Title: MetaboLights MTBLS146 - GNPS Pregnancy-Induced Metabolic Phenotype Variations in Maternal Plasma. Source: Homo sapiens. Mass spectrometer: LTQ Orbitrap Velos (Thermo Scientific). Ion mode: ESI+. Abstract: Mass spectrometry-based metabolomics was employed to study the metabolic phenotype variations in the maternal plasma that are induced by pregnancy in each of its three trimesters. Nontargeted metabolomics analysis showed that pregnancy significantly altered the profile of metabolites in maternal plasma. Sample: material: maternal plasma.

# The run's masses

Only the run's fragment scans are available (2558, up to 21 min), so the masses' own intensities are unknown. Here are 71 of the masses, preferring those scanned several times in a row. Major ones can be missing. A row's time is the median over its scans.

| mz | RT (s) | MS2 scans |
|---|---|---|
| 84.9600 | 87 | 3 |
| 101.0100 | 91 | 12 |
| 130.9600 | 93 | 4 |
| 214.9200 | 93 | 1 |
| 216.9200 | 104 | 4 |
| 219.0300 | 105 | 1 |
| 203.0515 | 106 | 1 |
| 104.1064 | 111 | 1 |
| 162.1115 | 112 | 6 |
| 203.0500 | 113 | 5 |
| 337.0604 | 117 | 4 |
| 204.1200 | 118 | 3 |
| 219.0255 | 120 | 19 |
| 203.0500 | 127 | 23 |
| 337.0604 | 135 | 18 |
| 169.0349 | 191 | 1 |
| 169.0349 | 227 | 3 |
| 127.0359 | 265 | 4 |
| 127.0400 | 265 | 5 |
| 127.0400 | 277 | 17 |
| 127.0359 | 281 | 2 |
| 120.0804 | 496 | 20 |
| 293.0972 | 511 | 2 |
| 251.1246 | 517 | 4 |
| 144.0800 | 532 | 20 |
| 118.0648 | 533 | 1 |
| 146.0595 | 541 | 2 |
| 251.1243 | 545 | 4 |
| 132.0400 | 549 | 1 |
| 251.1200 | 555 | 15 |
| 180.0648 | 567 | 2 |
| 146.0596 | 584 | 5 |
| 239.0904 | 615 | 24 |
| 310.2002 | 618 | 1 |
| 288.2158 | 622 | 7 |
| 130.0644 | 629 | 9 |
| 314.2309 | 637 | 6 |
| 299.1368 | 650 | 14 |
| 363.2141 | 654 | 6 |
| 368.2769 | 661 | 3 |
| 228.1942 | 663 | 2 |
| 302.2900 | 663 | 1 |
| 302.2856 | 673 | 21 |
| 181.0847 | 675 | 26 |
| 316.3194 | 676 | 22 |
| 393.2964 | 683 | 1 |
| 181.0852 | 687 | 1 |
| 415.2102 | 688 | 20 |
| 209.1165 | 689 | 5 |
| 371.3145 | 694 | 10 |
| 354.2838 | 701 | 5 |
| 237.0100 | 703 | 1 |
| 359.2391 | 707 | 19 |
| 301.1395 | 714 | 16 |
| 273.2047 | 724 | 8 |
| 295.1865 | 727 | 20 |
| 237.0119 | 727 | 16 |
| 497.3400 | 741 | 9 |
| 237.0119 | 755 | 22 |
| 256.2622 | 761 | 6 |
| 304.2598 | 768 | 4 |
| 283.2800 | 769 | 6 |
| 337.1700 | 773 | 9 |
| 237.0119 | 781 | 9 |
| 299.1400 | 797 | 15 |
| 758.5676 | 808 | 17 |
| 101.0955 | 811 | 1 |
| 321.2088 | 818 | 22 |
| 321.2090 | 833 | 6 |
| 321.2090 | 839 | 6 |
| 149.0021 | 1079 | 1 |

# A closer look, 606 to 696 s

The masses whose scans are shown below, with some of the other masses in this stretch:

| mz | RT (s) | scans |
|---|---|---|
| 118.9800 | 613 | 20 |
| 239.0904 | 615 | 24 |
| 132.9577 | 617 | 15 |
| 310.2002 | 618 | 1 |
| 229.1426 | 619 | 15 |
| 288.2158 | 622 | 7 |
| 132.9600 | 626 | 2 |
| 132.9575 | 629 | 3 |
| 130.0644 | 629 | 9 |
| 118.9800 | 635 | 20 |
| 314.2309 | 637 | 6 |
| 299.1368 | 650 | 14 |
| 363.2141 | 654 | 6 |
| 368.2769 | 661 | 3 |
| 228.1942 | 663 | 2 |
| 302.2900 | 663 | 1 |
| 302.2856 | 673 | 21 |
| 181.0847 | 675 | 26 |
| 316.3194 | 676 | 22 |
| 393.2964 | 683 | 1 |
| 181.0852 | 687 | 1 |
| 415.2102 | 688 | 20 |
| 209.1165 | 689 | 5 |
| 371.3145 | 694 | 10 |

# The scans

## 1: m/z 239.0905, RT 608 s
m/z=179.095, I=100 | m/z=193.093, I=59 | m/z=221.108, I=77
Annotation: Tentative composition C12H15O5+. This scan alone may not settle the call. Much of the strong signal is not assigned to this ion.

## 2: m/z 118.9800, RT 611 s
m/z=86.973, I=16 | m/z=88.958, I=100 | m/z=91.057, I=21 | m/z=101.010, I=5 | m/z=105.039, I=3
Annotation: Likely inorganic or metal-containing ion. Estimated probability 0.80.

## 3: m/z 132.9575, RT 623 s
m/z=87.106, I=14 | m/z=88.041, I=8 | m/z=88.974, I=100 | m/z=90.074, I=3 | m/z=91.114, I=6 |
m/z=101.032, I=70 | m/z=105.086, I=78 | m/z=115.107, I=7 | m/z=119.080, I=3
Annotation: Likely inorganic or metal-containing ion. This scan alone may not settle the call. Estimated probability 0.69.

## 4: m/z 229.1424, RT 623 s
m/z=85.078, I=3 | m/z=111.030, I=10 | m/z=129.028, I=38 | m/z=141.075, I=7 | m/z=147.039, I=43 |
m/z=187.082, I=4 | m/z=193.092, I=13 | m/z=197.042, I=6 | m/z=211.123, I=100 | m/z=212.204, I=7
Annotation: Tentative composition C12H21O4+. This scan alone may not settle the call. Much of the strong signal is not assigned to this ion.

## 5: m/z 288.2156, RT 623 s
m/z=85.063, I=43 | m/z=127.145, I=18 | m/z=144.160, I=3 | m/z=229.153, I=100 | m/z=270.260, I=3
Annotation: Tentative composition C15H30NO4+. This scan alone may not settle the call. Much of the strong signal is not assigned to this ion.

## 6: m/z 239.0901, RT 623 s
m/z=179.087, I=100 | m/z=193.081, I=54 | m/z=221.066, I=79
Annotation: Tentative composition C12H15O5+. This scan alone may not settle the call. Much of the strong signal is not assigned to this ion.

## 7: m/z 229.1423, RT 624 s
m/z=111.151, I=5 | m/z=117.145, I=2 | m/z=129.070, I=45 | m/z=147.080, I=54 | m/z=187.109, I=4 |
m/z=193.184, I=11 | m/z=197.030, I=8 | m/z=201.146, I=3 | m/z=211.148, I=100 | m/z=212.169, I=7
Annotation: Tentative composition C12H21O4+. This scan alone may not settle the call. Much of the strong signal is not assigned to this ion.

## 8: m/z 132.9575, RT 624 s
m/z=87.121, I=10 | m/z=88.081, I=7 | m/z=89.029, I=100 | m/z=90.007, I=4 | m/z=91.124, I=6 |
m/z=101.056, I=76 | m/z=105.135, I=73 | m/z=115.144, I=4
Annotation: Likely inorganic or metal-containing ion. This scan alone may not settle the call. Estimated probability 0.64.

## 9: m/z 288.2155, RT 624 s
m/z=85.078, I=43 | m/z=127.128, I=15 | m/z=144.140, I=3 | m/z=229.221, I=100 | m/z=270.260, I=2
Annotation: Tentative composition C15H30NO4+. This scan alone may not settle the call. Much of the strong signal is not assigned to this ion.

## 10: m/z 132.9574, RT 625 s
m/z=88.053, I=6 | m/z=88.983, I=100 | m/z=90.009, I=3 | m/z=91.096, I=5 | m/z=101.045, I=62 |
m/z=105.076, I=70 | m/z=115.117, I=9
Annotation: Likely inorganic or metal-containing ion. This scan alone may not settle the call. Estimated probability 0.75.

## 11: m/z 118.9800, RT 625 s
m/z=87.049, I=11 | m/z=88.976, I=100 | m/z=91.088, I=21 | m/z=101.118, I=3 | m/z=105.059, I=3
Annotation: Likely inorganic or metal-containing ion. This scan alone may not settle the call. Estimated probability 0.78.

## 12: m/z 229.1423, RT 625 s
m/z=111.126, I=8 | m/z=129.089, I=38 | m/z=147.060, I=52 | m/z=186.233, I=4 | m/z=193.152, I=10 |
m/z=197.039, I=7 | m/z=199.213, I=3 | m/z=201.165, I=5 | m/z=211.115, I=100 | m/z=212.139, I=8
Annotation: The ion is C12H21O4+. This scan alone may not settle the call. Much of the strong signal is not assigned to this ion.

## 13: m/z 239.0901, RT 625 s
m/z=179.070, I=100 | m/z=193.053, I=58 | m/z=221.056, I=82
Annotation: Tentative composition C12H15O5+. This scan alone may not settle the call. Much of the strong signal is not assigned to this ion.

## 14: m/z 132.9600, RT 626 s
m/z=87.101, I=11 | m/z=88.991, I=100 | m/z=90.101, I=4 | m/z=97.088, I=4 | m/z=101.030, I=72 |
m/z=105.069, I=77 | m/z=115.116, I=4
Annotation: Likely inorganic or metal-containing ion. This scan alone may not settle the call. Estimated probability 0.78.

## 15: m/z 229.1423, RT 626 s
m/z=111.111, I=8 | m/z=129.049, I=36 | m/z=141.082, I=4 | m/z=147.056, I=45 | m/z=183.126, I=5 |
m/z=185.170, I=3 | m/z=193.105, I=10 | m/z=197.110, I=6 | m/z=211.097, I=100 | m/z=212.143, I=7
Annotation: The ion is C12H21O4+. This scan alone may not settle the call. Much of the strong signal is not assigned to this ion.

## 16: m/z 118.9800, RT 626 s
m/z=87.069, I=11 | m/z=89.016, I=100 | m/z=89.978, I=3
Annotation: Likely inorganic or metal-containing ion. This scan alone may not settle the call. Estimated probability 0.78.

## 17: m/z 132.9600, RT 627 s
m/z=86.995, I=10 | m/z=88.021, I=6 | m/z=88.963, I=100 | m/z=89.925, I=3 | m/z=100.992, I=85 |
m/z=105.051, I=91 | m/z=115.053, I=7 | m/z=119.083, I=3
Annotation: Likely inorganic or metal-containing ion. This scan alone may not settle the call. Estimated probability 0.78.

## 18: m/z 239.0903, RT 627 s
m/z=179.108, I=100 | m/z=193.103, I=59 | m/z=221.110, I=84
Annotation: Tentative composition C12H15O5+. This scan alone may not settle the call. Much of the strong signal is not assigned to this ion.

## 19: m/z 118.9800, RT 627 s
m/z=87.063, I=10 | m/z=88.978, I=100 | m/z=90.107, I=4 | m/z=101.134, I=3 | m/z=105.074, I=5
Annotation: Likely inorganic or metal-containing ion. This scan alone may not settle the call. Estimated probability 0.78.

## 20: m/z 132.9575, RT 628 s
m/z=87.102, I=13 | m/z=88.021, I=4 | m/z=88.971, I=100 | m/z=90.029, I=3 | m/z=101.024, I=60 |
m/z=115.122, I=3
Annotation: Likely inorganic or metal-containing ion. This scan alone may not settle the call. Estimated probability 0.69.

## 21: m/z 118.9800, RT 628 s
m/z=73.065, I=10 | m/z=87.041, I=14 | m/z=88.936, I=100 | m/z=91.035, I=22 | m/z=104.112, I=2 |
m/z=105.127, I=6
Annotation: Likely inorganic or metal-containing ion. Estimated probability 0.80.

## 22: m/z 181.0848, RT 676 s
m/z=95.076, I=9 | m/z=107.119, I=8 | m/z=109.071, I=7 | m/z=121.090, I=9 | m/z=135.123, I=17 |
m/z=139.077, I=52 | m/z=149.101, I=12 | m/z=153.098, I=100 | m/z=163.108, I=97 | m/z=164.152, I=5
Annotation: Tentative composition C10H13O3+. This scan alone may not settle the call. Much of the strong signal is not assigned to this ion.

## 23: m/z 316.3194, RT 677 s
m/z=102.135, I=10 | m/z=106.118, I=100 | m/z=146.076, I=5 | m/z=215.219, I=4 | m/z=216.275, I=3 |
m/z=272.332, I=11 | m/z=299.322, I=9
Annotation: Tentative composition C19H42NO2+. This scan alone may not settle the call. Much of the strong signal is not assigned to this ion.

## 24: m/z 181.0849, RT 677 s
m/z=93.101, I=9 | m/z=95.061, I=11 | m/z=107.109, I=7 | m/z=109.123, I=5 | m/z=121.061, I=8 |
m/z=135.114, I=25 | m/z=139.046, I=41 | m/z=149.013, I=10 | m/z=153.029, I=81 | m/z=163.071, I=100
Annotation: Tentative composition C10H13O3+. This scan alone may not settle the call. Much of the strong signal is not assigned to this ion.

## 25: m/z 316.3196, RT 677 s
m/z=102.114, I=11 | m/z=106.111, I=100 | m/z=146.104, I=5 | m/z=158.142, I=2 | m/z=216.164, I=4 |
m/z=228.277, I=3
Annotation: Tentative composition C19H42NO2+. This scan alone may not settle the call. Much of the strong signal is not assigned to this ion.

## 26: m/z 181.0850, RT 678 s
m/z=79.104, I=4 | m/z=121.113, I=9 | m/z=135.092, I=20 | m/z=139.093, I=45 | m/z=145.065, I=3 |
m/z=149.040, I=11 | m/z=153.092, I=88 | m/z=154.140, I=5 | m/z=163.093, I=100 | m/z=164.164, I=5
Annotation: Tentative composition C10H13O3+. This scan alone may not settle the call. Much of the strong signal is not assigned to this ion.

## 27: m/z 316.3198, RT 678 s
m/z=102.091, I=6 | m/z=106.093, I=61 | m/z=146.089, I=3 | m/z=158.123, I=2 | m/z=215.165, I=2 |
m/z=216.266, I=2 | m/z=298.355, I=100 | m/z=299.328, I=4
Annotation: Tentative composition C19H42NO2+. This scan alone may not settle the call. Much of the strong signal is not assigned to this ion.

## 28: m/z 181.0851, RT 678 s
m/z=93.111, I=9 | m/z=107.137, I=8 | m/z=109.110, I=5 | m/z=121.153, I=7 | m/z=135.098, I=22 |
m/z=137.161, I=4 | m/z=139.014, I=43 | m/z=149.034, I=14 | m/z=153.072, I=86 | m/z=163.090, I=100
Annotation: Tentative composition C10H13O3+. This scan alone may not settle the call. Much of the strong signal is not assigned to this ion.

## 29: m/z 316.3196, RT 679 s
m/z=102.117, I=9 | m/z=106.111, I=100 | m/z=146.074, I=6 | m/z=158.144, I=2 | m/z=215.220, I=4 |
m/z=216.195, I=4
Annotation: Tentative composition C19H42NO2+. This scan alone may not settle the call. Much of the strong signal is not assigned to this ion.

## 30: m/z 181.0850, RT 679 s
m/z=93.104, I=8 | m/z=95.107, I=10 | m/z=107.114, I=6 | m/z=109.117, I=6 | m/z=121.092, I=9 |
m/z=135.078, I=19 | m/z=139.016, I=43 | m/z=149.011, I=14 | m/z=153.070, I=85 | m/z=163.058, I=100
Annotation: Tentative composition C10H13O3+. This scan alone may not settle the call. Much of the strong signal is not assigned to this ion.

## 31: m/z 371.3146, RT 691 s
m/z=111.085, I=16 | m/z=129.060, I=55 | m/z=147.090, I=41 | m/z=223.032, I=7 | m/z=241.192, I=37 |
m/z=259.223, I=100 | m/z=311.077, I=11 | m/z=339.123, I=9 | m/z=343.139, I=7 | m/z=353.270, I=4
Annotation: Tentative composition C22H43O4+. This scan alone may not settle the call. Much of the strong signal is not assigned to this ion.

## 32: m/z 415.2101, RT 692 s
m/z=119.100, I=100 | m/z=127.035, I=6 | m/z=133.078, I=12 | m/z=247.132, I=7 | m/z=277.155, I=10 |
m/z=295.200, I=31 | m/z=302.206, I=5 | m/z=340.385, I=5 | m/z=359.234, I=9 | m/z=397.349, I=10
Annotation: Tentative composition C24H31O6+. This scan alone may not settle the call. Much of the strong signal is not assigned to this ion.

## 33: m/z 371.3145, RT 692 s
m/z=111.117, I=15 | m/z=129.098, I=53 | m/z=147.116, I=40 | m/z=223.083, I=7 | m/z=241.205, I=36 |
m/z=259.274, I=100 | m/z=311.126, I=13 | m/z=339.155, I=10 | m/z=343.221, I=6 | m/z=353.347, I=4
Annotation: Tentative composition C22H43O4+. This scan alone may not settle the call. Much of the strong signal is not assigned to this ion.

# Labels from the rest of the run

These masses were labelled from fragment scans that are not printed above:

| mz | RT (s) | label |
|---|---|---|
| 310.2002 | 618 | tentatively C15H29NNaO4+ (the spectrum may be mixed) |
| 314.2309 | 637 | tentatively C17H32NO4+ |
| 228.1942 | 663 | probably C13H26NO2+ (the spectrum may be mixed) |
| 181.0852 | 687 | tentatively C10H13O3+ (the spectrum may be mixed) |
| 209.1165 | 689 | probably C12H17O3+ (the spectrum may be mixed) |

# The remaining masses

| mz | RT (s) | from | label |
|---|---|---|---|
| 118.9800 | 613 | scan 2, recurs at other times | probably an inorganic or metal-containing ion (perhaps background, or a peak's tail) |
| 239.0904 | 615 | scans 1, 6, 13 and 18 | tentatively C12H15O5+ (the spectrum may be mixed) |
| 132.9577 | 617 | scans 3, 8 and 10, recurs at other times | probably an inorganic or metal-containing ion (perhaps background, or a peak's tail) |
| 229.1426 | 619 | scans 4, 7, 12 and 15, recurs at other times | tentatively C12H21O4+ (the spectrum may be mixed) (perhaps background, or a peak's tail) |
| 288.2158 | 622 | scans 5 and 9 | tentatively C15H30NO4+ (the spectrum may be mixed) |
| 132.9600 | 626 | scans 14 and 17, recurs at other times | probably an inorganic or metal-containing ion (perhaps background, or a peak's tail) |
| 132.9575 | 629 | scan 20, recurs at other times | probably an inorganic or metal-containing ion (perhaps background, or a peak's tail) |
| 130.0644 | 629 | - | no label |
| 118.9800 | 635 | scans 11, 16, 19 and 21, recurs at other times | probably an inorganic or metal-containing ion (perhaps background, or a peak's tail) |
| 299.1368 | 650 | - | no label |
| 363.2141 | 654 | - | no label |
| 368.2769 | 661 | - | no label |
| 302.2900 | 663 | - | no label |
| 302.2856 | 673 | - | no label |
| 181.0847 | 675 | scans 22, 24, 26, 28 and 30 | tentatively C10H13O3+ (the spectrum may be mixed) |
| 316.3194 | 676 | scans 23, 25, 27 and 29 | tentatively C19H42NO2+ (the spectrum may be mixed) |
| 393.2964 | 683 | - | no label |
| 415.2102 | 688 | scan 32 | tentatively C24H31O6+ (the spectrum may be mixed) |
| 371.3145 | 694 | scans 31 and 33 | tentatively C22H43O4+ (the spectrum may be mixed) |